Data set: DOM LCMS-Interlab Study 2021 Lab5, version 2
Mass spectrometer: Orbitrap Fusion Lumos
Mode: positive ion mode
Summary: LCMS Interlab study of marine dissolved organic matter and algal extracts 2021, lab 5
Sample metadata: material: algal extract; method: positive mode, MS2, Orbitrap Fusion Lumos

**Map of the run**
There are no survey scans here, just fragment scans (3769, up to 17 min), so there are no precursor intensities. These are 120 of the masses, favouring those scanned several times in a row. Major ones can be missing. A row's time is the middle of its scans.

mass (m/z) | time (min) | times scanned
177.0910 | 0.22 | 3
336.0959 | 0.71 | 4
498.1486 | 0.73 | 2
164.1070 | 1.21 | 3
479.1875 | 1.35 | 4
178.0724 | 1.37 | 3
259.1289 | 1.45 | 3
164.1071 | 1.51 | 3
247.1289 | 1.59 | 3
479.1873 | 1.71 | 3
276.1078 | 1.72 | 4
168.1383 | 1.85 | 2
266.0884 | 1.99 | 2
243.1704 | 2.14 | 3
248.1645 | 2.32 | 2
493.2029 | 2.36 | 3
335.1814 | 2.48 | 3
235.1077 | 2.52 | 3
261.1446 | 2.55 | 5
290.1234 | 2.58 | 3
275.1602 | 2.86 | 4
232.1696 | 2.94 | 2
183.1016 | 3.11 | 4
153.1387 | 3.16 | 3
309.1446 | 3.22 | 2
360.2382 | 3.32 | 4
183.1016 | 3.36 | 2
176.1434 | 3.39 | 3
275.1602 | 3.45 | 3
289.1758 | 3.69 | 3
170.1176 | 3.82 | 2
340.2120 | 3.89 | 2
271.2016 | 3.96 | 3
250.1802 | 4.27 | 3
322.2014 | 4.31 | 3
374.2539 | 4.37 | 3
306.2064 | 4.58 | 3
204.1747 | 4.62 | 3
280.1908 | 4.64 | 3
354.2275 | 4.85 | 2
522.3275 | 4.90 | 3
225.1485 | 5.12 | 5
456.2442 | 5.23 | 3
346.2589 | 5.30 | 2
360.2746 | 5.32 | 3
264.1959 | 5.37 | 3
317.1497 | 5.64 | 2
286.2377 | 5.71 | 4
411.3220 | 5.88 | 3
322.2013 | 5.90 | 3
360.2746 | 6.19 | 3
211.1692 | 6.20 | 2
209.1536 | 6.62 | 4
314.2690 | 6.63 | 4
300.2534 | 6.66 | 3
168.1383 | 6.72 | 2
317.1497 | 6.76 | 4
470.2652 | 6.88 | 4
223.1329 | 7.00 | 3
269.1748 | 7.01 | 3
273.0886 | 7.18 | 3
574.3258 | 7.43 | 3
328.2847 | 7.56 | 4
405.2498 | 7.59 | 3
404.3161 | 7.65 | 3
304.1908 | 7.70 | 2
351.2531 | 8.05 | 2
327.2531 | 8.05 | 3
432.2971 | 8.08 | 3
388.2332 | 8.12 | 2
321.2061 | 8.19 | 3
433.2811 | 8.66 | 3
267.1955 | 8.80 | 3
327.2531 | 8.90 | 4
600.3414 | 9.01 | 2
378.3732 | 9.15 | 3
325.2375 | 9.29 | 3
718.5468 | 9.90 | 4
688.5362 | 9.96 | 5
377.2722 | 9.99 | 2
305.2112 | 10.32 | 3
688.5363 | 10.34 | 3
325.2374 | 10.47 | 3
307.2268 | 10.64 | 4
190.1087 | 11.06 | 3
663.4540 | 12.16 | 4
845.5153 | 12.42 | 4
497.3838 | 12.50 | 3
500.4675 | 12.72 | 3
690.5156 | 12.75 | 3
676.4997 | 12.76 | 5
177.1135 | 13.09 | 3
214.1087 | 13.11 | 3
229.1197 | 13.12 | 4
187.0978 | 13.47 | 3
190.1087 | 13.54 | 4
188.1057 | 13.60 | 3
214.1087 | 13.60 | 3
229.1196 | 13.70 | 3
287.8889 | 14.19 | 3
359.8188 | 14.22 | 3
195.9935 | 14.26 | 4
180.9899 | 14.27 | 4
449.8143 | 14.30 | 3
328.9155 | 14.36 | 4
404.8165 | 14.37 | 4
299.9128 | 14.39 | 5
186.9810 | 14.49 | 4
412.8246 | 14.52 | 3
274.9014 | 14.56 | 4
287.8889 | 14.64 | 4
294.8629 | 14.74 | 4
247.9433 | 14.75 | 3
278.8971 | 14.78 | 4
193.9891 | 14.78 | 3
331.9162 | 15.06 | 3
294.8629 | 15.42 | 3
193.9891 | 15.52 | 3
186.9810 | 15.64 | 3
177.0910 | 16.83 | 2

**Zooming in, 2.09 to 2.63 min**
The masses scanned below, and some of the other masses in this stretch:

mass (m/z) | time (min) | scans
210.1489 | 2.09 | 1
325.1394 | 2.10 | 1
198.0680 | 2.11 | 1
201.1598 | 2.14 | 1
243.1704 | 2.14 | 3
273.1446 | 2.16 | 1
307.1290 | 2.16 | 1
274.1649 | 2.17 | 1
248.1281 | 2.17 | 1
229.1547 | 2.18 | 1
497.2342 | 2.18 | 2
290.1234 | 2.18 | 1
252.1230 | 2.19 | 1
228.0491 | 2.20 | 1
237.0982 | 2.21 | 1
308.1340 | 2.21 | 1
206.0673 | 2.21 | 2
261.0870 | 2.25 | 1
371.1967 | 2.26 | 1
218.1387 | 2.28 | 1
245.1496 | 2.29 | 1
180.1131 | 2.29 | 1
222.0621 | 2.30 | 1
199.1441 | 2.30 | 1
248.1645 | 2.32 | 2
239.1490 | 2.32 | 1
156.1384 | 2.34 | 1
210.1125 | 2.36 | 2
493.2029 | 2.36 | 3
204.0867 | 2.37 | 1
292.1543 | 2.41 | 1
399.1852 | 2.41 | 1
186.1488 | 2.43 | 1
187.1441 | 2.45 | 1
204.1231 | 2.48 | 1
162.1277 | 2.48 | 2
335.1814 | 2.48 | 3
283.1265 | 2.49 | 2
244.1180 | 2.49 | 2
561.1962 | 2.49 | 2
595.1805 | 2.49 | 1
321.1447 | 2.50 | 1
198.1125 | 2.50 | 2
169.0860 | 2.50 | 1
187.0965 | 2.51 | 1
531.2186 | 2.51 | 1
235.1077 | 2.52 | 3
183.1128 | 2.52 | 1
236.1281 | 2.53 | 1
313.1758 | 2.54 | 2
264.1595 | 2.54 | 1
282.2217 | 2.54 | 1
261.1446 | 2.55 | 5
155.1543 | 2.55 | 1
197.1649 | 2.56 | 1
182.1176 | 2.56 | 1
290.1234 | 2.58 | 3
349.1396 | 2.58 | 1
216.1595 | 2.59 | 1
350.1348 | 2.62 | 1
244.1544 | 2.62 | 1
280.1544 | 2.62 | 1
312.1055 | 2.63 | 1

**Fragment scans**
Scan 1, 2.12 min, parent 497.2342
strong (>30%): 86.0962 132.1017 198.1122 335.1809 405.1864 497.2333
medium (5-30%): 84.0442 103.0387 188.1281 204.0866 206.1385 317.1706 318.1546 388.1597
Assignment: Ion C20H37N2O12+, likely [M+H]+ of C20H36N2O12; structure open. Estimated probability 0.87.
Assigned peaks: 497.2333 C20H37N2O12+ (precursor); 405.1864 C17H29N2O9+ (loss of C3H8O3); 388.1597 C17H26NO9+; 335.1809 C14H27N2O7+; 318.1546 C14H24NO7+; 317.1706 C14H25N2O6+; 206.1385 C9H20NO4+; 204.0866 C8H14NO5+; 198.1122 C10H16NO3+; 188.1281 C9H18NO3+; 132.1017 C6H14NO2+; 103.0387 C4H7O3+; 86.0962 C5H12N+; 84.0442 C4H6NO+

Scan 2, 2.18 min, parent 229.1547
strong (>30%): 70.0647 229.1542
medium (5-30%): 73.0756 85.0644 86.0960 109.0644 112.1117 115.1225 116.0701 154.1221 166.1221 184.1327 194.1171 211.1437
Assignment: Ion C11H21N2O3+, likely [M+H]+ of C11H20N2O3; structure open. Estimated probability 0.84.
Assigned peaks: 229.1542 C11H21N2O3+ (precursor); 211.1437 C11H19N2O2+ (loss of H2O); 194.1171 C11H16NO2+ (loss of H2O + NH3); 184.1327 C10H18NO2+ (loss of CH3NO); 166.1221 C10H16NO+ (loss of CH5NO2); 154.1221 C9H16NO+ (loss of C2H5NO2); 116.0701 C5H10NO2+; 115.1225 C6H15N2+; 112.1117 C7H14N+; 109.0644 C7H9O+; 86.0960 C5H12N+; 85.0644 C5H9O+; 73.0756 C3H9N2+; 70.0647 C4H8N+

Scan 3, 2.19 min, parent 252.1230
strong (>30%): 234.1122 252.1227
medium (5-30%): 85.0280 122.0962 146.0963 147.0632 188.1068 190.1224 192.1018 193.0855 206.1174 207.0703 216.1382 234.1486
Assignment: Ion C13H18NO4+, likely [M+H]+ of C13H17NO4; structure open. Estimated probability 0.96.
Assigned peaks: 252.1227 C13H18NO4+ (precursor); 234.1122 C13H16NO3+ (loss of H2O); 206.1174 C12H16NO2+ (loss of CH2O2); 193.0855 C11H13O3+ (loss of C2H5NO); 192.1018 C11H14NO2+ (loss of C2H4O2); 190.1224 C12H16NO+ (loss of CH2O3); 188.1068 C12H14NO+ (loss of CH2O2 + H2O); 146.0963 C10H12N+; 122.0962 C8H12N+; 85.0280 C4H5O2+

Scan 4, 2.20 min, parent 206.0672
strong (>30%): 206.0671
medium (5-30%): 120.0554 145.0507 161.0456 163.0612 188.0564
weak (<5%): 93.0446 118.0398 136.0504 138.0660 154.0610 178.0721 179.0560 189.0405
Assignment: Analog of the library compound (CCC(=O)c1cnc2[nH]c(N)nc(=O)c2n1); mass difference -14.0157, -CH2. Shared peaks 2, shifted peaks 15. Formula C8H7N5O2, [M+H]+. The scaffold is a hypothesis.
Assigned peaks: 206.0671 C8H8N5O2+ (precursor); 189.0405 C8H5N4O2+ (loss of NH3); 188.0564 C8H6N5O+ (loss of H2O); 179.0560 C7H7N4O2+ (loss of HCN); 178.0721 C7H8N5O+ (loss of CO); 163.0612 C7H7N4O+ (loss of HNCO); 161.0456 C7H5N4O+ (loss of CH3NO); 145.0507 C7H5N4+ (loss of CH3NO2); 138.0660 C6H8N3O+ (loss of C2N2O); 136.0504 C6H6N3O+ (loss of C2H2N2O); 120.0554 C6H6N3+ (loss of C2H2N2O2); 118.0398 C6H4N3+ (loss of C2H4N2O2); 93.0446 C5H5N2+

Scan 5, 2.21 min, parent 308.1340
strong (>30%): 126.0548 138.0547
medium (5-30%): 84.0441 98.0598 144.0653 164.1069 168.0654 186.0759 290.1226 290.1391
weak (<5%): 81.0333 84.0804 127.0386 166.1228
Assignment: Ion C12H22NO8+, likely [M+H]+ of C12H21NO8; structure open. Estimated probability 0.97. Likely class: Organooxygen compounds.
Assigned peaks: 290.1226 C12H20NO7+ (loss of H2O); 186.0759 C8H12NO4+; 168.0654 C8H10NO3+; 164.1069 C10H14NO+; 144.0653 C6H10NO3+; 138.0547 C7H8NO2+; 126.0548 C6H8NO2+; 98.0598 C5H8NO+; 84.0441 C4H6NO+
Ranked candidates for C12H21NO8 [M+H]+: COC1OC(CO)C(O)C(OC(C)C(=O)O)C1NC(C)=O: 47%; other: 53%

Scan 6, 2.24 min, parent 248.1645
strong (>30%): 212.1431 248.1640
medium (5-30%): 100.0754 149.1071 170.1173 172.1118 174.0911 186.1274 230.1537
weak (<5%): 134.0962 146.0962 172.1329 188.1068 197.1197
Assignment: Composition C15H22NO2+; not identified further. Estimated probability 0.99.
Assigned peaks: 248.1640 C15H22NO2+ (precursor); 230.1537 C15H20NO+ (loss of H2O); 212.1431 C15H18N+ (loss of 2 H2O); 188.1068 C12H14NO+ (loss of C3H8O); 186.1274 C13H16N+ (loss of C2H6O2); 174.0911 C11H12NO+ (loss of C4H10O); 172.1329 C9H18NO2+ (loss of C6H4); 172.1118 C12H14N+ (loss of C3H8O2); 170.1173 C9H16NO2+ (loss of C6H6); 146.0962 C10H12N+; 134.0962 C9H12N+; 100.0754 C5H10NO+

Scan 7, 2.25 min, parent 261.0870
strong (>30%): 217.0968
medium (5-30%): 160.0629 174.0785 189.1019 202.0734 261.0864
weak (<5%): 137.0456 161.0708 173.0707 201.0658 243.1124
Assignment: Ion C13H13N2O4+, likely [M+H]+ of C13H12N2O4; structure open. Estimated probability 0.73.
Assigned peaks: 261.0864 C13H13N2O4+ (precursor); 217.0968 C12H13N2O2+ (loss of CO2); 202.0734 C11H10N2O2+•; 189.1019 C11H13N2O+ (loss of C2O3); 160.0629 C9H8N2O+•

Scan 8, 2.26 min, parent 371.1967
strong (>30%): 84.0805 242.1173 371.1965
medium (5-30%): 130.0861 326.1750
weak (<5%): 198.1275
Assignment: Composition C21H27N2O4+; not identified further. Estimated probability 1.00.
Assigned peaks: 371.1965 C21H27N2O4+ (precursor); 326.1750 C20H24NO3+ (loss of CH3NO); 242.1173 C15H16NO2+; 130.0861 C6H12NO2+; 84.0805 C5H10N+

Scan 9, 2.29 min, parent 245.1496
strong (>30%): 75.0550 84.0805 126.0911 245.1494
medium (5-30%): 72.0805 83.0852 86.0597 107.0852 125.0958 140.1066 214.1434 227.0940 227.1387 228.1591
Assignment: Ion C11H21N2O4+, likely [M+H]+ of C11H20N2O4; structure open. Estimated probability 0.83.
Assigned peaks: 245.1494 C11H21N2O4+ (precursor); 227.1387 C11H19N2O3+ (loss of H2O); 140.1066 C8H14NO+; 126.0911 C7H12NO+; 125.0958 C8H13O+; 107.0852 C8H11+; 86.0597 C4H8NO+; 84.0805 C5H10N+; 83.0852 C6H11+; 75.0550 C2H7N2O+; 72.0805 C4H10N+

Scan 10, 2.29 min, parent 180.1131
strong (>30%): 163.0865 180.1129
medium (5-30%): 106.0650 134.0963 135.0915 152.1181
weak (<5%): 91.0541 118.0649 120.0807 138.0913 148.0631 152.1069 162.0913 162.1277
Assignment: Composition C9H14N3O+; not identified further. Estimated probability 0.99.
Assigned peaks: 180.1129 C9H14N3O+ (precursor); 163.0865 C9H11N2O+ (loss of NH3); 152.1181 C8H14N3+ (loss of CO); 135.0915 C8H11N2+ (loss of CH3NO); 120.0807 C8H10N+ (loss of CH4N2O); 106.0650 C7H8N+ (loss of C2H6N2O)

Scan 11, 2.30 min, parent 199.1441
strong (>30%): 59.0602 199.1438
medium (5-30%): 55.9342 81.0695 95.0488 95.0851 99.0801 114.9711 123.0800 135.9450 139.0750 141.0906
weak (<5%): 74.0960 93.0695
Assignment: Composition C10H19N2O2+; not identified further. Estimated probability 0.99.
Assigned peaks: 199.1438 C10H19N2O2+ (precursor); 141.0906 C8H13O2+ (loss of C2H6N2); 139.0750 C8H11O2+ (loss of C2H8N2); 123.0800 C8H11O+ (loss of C2H8N2O); 99.0801 C6H11O+; 95.0851 C7H11+; 95.0488 C6H7O+; 93.0695 C7H9+; 81.0695 C6H9+; 74.0960 C4H12N+; 59.0602 C2H7N2+

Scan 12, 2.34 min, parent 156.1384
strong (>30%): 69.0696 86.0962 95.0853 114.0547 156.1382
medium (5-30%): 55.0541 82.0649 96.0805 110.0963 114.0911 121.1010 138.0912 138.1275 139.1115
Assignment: Composition C9H18NO+; not identified further. Estimated probability 1.00.
Assigned peaks: 156.1382 C9H18NO+ (precursor); 139.1115 C9H15O+ (loss of NH3); 138.1275 C9H16N+ (loss of H2O); 121.1010 C9H13+ (loss of H2O + NH3); 114.0911 C6H12NO+ (loss of C3H6); 110.0963 C7H12N+ (loss of C2H6O); 96.0805 C6H10N+ (loss of C3H8O); 95.0853 C7H11+ (loss of C2H7NO); 86.0962 C5H12N+ (loss of C4H6O); 82.0649 C5H8N+ (loss of C4H10O); 69.0696 C5H9+ (loss of C4H9NO); 55.0541 C4H7+

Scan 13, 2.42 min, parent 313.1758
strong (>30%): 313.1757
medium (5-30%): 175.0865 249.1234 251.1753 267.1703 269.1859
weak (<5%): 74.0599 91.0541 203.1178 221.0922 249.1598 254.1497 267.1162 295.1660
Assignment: Tentative composition C15H25N2O5+. Estimated probability 0.79.
Assigned peaks: 313.1757 C15H25N2O5+ (precursor); 269.1859 C14H25N2O3+ (loss of CO2); 267.1703 C14H23N2O3+ (loss of CH2O2); 254.1497 C14H22O4+•; 251.1753 C14H23N2O2+ (loss of CH2O3); 249.1598 C14H21N2O2+ (loss of CH2O2 + H2O); 249.1234 C13H17N2O3+; 203.1178 C12H15N2O+; 91.0541 C7H7+; 74.0599 C3H8NO+

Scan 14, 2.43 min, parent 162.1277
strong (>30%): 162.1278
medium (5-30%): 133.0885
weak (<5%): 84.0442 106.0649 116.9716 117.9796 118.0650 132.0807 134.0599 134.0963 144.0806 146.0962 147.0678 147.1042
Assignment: Composition C11H16N+; not identified further. Estimated probability 0.99.
Assigned peaks: 162.1278 C11H16N+ (precursor); 147.1042 C10H13N+•; 146.0962 C10H12N+ (loss of CH4); 134.0963 C9H12N+ (loss of C2H4); 132.0807 C9H10N+ (loss of C2H6); 118.0650 C8H8N+ (loss of C3H8); 106.0649 C7H8N+ (loss of C4H8)

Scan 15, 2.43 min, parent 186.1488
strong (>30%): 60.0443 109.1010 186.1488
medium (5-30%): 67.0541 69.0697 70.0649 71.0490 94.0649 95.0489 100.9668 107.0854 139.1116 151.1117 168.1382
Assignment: Composition C10H20NO2+; not identified further. Estimated probability 1.00.
Assigned peaks: 186.1488 C10H20NO2+ (precursor); 168.1382 C10H18NO+ (loss of H2O); 151.1117 C10H15O+ (loss of H2O + NH3); 139.1116 C9H15O+ (loss of CH5NO); 109.1010 C8H13+ (loss of C2H7NO2); 107.0854 C8H11+; 95.0489 C6H7O+; 94.0649 C6H8N+; 71.0490 C4H7O+; 70.0649 C4H8N+; 69.0697 C5H9+; 67.0541 C5H7+; 60.0443 C2H6NO+

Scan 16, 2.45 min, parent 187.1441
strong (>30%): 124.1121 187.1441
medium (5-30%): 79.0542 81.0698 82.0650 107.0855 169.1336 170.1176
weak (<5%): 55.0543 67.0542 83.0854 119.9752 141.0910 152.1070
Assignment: Ion C9H19N2O2+, likely [M+H]+ of C9H18N2O2; structure open. Estimated probability 0.93.
Assigned peaks: 187.1441 C9H19N2O2+ (precursor); 170.1176 C9H16NO2+ (loss of NH3); 169.1336 C9H17N2O+ (loss of H2O); 152.1070 C9H14NO+ (loss of H2O + NH3); 141.0910 C8H13O2+ (loss of CH6N2); 124.1121 C8H14N+ (loss of CH5NO2); 107.0855 C8H11+; 83.0854 C6H11+; 82.0650 C5H8N+; 81.0698 C6H9+; 79.0542 C6H7+; 67.0542 C5H7+; 55.0543 C4H7+
Ranked candidates for C9H18N2O2 [M+H]+: N=C(N)CCCCCCCC(=O)O (in silico): 12%; 8-amino-8-imino-2-methyloctanoic acid, CC(CCCCCC(=N)N)C(=O)O: 8%; 2-amino-8-iminononanoic acid, CC(=N)CCCCCC(N)C(=O)O: 6%; 7-amino-2-ethyl-7-iminoheptanoic acid, CCC(CCCCC(=N)N)C(=O)O: 4%; 6-amino-6-imino-2-propylhexanoic acid, CCCC(CCCC(=N)N)C(=O)O: 3%; other: 67%

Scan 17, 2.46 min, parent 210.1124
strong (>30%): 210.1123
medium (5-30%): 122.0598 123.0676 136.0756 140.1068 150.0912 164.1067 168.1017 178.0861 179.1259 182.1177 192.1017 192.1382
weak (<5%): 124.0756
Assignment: Composition C11H16NO3+; not identified further. Estimated probability 0.99.
Assigned peaks: 210.1123 C11H16NO3+ (precursor); 192.1017 C11H14NO2+ (loss of H2O); 182.1177 C10H16NO2+ (loss of CO); 178.0861 C10H12NO2+ (loss of CH4O); 168.1017 C9H14NO2+ (loss of C2H2O); 164.1067 C10H14NO+ (loss of CH2O2); 150.0912 C9H12NO+ (loss of C2H4O2); 140.1068 C8H14NO+ (loss of C3H2O2); 136.0756 C8H10NO+ (loss of C3H6O2); 124.0756 C7H10NO+ (loss of C4H6O2); 123.0676 C7H9NO+•; 122.0598 C7H8NO+ (loss of C4H8O2)

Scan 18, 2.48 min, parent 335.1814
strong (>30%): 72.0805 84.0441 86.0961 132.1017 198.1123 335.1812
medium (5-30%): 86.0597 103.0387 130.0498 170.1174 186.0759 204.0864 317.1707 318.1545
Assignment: Composition C14H27N2O7+; not identified further. Estimated probability 0.99. Likely class: Carboxylic acids and derivatives.
Assigned peaks: 335.1812 C14H27N2O7+ (precursor); 318.1545 C14H24NO7+ (loss of NH3); 317.1707 C14H25N2O6+ (loss of H2O); 204.0864 C8H14NO5+; 198.1123 C10H16NO3+; 186.0759 C8H12NO4+; 170.1174 C9H16NO2+; 132.1017 C6H14NO2+; 130.0498 C5H8NO3+; 103.0387 C4H7O3+; 86.0961 C5H12N+; 86.0597 C4H8NO+; 84.0441 C4H6NO+; 72.0805 C4H10N+

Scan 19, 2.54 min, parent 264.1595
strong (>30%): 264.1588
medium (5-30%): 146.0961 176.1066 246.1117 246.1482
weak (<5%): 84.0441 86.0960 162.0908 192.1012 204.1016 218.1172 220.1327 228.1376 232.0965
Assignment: Composition C15H22NO3+; not identified further. Estimated probability 0.99.
Assigned peaks: 264.1588 C15H22NO3+ (precursor); 246.1482 C15H20NO2+ (loss of H2O); 228.1376 C15H18NO+ (loss of 2 H2O); 220.1327 C13H18NO2+ (loss of C2H4O); 218.1172 C13H16NO2+ (loss of C2H6O); 204.1016 C12H14NO2+ (loss of C3H8O); 192.1012 C11H14NO2+ (loss of C4H8O); 176.1066 C11H14NO+ (loss of C4H8O2); 162.0908 C10H12NO+; 146.0961 C10H12N+; 86.0960 C5H12N+; 84.0441 C4H6NO+

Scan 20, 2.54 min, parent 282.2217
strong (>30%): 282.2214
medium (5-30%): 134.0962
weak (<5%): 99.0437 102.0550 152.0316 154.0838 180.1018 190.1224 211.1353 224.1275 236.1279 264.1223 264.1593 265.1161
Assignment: Ion C20H28N+, likely [M+H]+ of C20H27N; structure open. Estimated probability 0.80.
Assigned peaks: 282.2214 C20H28N+ (precursor); 211.1353 C15H17N+•; 134.0962 C9H12N+

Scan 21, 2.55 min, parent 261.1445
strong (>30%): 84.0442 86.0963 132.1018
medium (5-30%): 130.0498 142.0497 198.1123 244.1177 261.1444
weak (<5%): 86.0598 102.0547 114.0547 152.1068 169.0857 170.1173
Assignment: Neutral formula C11H20N2O5 ([M+H]+); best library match gamma-Glutamylleucine, SMILES CC(C)CC(NC(=O)CCC(N)C(=O)O)C(=O)O. No standard was run, so an isomer is possible. (Carboxylic acids and derivatives).
Assigned peaks: 261.1444 C11H21N2O5+ (precursor); 244.1177 C11H18NO5+ (loss of NH3); 198.1123 C10H16NO3+ (loss of CH5NO2); 170.1173 C9H16NO2+ (loss of C2H5NO3); 169.0857 C9H13O3+ (loss of C2H8N2O2); 152.1068 C9H14NO+; 142.0497 C6H8NO3+; 132.1018 C6H14NO2+; 130.0498 C5H8NO3+; 102.0547 C4H8NO2+; 86.0963 C5H12N+; 86.0598 C4H8NO+; 84.0442 C4H6NO+

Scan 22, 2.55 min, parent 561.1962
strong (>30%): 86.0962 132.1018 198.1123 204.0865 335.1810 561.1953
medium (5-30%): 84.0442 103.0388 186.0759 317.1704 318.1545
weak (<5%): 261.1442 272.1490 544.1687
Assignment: Tentative composition C20H37N2O14S+. Estimated probability 0.53.
Assigned peaks: 561.1953 C20H37N2O14S+ (precursor); 544.1687 C20H34NO14S+ (loss of NH3); 335.1810 C14H27N2O7+; 318.1545 C14H24NO7+; 317.1704 C14H25N2O6+; 272.1490 C13H22NO5+; 261.1442 C11H21N2O5+; 204.0865 C8H14NO5+; 198.1123 C10H16NO3+; 186.0759 C8H12NO4+; 132.1018 C6H14NO2+; 103.0388 C4H7O3+; 86.0962 C5H12N+; 84.0442 C4H6NO+

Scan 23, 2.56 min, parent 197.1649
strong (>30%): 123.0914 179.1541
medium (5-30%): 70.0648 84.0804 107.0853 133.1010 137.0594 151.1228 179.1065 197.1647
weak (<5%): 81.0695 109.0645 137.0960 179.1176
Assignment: Composition C11H21N2O+; not identified further. Estimated probability 1.00.
Assigned peaks: 197.1647 C11H21N2O+ (precursor); 179.1541 C11H19N2+ (loss of H2O); 151.1228 C9H15N2+ (loss of C2H6O); 137.0960 C9H13O+ (loss of C2H8N2); 133.1010 C10H13+; 123.0914 C7H11N2+ (loss of C4H10O); 109.0645 C7H9O+ (loss of C4H12N2); 107.0853 C8H11+ (loss of C3H10N2O); 84.0804 C5H10N+; 81.0695 C6H9+; 70.0648 C4H8N+

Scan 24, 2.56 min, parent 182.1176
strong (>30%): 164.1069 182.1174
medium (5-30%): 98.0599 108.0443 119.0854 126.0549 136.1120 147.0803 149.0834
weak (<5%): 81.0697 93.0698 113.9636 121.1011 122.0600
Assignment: Ion C10H16NO2+, likely [M+H]+ of C10H15NO2; structure open. Estimated probability 0.93.
Assigned peaks: 182.1174 C10H16NO2+ (precursor); 164.1069 C10H14NO+ (loss of H2O); 147.0803 C10H11O+ (loss of H2O + NH3); 136.1120 C9H14N+ (loss of CH2O2); 126.0549 C6H8NO2+ (loss of C4H8); 121.1011 C9H13+ (loss of CH3NO2); 119.0854 C9H11+ (loss of CH5NO2); 108.0443 C6H6NO+ (loss of C4H10O); 98.0599 C5H8NO+ (loss of C5H8O); 81.0697 C6H9+

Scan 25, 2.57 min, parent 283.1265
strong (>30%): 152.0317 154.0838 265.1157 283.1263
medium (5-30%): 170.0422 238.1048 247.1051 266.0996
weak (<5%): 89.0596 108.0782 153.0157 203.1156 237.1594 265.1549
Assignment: Comes out with scan 21, and together they fit one molecule, C11H20N2O5, as [M+H]+ there and [M+Na]+ here. [M+Na]+ of C11H20N2O5; a weak lead is gamma-Glutamylleucine, CC(C)CC(NC(=O)CCC(N)C(=O)O)C(=O)O or something close to it. Estimated probability 0.54. Likely class: Carboxylic acids and derivatives.
Assigned peaks: 283.1263 C11H20N2NaO5+ (precursor); 266.0996 C11H17NNaO5+ (loss of NH3); 265.1157 C11H18N2NaO4+ (loss of H2O); 238.1048 C10H17NNaO4+ (loss of CH3NO); 170.0422 C5H9NNaO4+; 154.0838 C6H13NNaO2+; 152.0317 C5H7NNaO3+
Ranked candidates for C11H20N2O5 [M+Na]+: gamma-Glutamylleucine, CC(C)CC(NC(=O)CCC(N)C(=O)O)C(=O)O: 15%; gamma-Glu-Ile, CCC(C)C(NC(=O)CCC(N)C(=O)O)C(=O)O: 5%; other: 80%

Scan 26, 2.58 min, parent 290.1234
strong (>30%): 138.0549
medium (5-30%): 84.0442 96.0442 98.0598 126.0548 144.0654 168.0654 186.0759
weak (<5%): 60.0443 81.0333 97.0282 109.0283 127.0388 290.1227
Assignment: Composition C12H20NO7+; not identified further. Estimated probability 1.00. Likely class: Organooxygen compounds.
Assigned peaks: 290.1227 C12H20NO7+ (precursor); 186.0759 C8H12NO4+; 168.0654 C8H10NO3+; 144.0654 C6H10NO3+; 138.0549 C7H8NO2+; 126.0548 C6H8NO2+; 98.0598 C5H8NO+; 96.0442 C5H6NO+; 84.0442 C4H6NO+

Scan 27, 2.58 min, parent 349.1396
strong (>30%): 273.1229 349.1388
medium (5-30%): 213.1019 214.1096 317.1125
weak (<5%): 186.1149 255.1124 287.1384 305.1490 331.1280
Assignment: Ion C17H21N2O6+, likely [M+H]+ of C17H20N2O6; structure open. Estimated probability 0.87.
Assigned peaks: 349.1388 C17H21N2O6+ (precursor); 317.1125 C16H17N2O5+ (loss of CH4O); 305.1490 C16H21N2O4+ (loss of CO2); 273.1229 C15H17N2O3+ (loss of C2H4O3); 214.1096 C13H14N2O+•; 213.1019 C13H13N2O+

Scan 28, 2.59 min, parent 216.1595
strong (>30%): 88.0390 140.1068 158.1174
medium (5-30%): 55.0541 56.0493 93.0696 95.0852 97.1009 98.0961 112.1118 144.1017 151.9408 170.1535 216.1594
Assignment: Ion C11H22NO3+, likely [M+H]+ of C11H21NO3; structure open. Estimated probability 0.96.
Assigned peaks: 216.1594 C11H22NO3+ (precursor); 170.1535 C10H20NO+ (loss of CH2O2); 158.1174 C8H16NO2+ (loss of C3H6O); 144.1017 C7H14NO2+ (loss of C4H8O); 140.1068 C8H14NO+ (loss of C3H8O2); 112.1118 C7H14N+; 98.0961 C6H12N+; 97.1009 C7H13+; 95.0852 C7H11+; 93.0696 C7H9+; 88.0390 C3H6NO2+; 56.0493 C3H6N+; 55.0541 C4H7+

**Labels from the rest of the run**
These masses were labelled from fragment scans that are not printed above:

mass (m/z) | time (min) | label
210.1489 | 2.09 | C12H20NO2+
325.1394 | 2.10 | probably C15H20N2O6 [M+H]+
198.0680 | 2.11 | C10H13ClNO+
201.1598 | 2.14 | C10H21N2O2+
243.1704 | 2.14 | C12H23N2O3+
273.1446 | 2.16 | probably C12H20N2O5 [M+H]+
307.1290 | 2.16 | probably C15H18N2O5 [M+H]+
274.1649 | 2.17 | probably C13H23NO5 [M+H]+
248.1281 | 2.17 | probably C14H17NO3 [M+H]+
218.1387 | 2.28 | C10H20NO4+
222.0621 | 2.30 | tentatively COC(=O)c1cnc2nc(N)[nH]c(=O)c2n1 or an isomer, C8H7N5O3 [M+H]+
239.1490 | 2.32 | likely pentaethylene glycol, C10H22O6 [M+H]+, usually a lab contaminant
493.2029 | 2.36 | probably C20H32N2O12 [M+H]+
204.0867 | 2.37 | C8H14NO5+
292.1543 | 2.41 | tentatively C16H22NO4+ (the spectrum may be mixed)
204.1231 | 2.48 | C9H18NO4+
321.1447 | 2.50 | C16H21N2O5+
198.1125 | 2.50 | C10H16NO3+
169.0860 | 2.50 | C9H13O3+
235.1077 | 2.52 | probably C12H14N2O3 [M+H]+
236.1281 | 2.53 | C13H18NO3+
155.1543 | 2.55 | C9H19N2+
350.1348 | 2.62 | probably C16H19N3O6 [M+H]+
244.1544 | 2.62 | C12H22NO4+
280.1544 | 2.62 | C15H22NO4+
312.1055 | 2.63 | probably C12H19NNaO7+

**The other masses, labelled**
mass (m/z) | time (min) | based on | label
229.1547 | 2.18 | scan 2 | probably C11H20N2O3 [M+H]+
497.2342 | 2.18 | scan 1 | probably C20H36N2O12 [M+H]+
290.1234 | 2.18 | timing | probably [M+H-H2O]+ of the molecule that gives 308.1340 (C12H21NO8)
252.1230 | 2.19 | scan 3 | probably C13H17NO4 [M+H]+
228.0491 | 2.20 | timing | probably [M+Na]+ of the molecule that gives 206.0673 (C8H7N5O2)
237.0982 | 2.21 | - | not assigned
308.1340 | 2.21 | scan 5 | probably C12H21NO8 [M+H]+
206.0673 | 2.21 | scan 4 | probably C8H7N5O2 [M+H]+
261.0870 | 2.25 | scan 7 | probably C13H12N2O4 [M+H]+
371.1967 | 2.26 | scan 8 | C21H27N2O4+
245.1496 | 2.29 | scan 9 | probably C11H20N2O4 [M+H]+
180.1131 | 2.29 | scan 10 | C9H14N3O+
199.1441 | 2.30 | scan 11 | C10H19N2O2+
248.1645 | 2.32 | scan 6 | C15H22NO2+
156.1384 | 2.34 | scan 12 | C9H18NO+
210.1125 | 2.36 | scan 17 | C11H16NO3+
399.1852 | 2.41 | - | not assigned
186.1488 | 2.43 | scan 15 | C10H20NO2+
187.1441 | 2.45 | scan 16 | probably C9H18N2O2 [M+H]+
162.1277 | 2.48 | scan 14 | C11H16N+
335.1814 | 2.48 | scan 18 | C14H27N2O7+
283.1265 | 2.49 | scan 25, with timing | probably [M+Na]+ of the molecule that gives 261.1446 (putatively gamma-Glutamylleucine or an isomer)
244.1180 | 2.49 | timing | probably [M+H-NH3]+ of the molecule that gives 261.1446 (putatively gamma-Glutamylleucine or an isomer)
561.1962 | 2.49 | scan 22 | tentatively C20H37N2O14S+
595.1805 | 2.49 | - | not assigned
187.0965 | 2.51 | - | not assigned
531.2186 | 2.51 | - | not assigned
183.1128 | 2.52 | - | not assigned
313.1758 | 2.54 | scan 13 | tentatively C15H25N2O5+
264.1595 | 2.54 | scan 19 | C15H22NO3+
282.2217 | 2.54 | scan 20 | probably C20H27N [M+H]+
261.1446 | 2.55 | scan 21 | putatively gamma-Glutamylleucine or an isomer, C11H20N2O5 [M+H]+
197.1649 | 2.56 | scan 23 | C11H21N2O+
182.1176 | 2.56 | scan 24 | probably C10H15NO2 [M+H]+
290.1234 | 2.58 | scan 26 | C12H20NO7+
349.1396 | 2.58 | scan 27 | probably C17H20N2O6 [M+H]+
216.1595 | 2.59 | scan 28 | probably C11H21NO3 [M+H]+

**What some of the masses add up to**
- At 2.21 min, 2 masses probably come from one molecule, C12H21NO8: 308.1340 [M+H]+ and 290.1234 [M+H-H2O]+.
- At 2.21 min, 2 masses probably come from one molecule, C8H7N5O2: 206.0673 [M+H]+ and 228.0491 [M+Na]+.
- At 2.55 min, 3 masses probably come from one molecule, putatively gamma-Glutamylleucine or an isomer (C11H20N2O5): 261.1446 [M+H]+, 283.1265 [M+Na]+ and 244.1180 [M+H-NH3]+.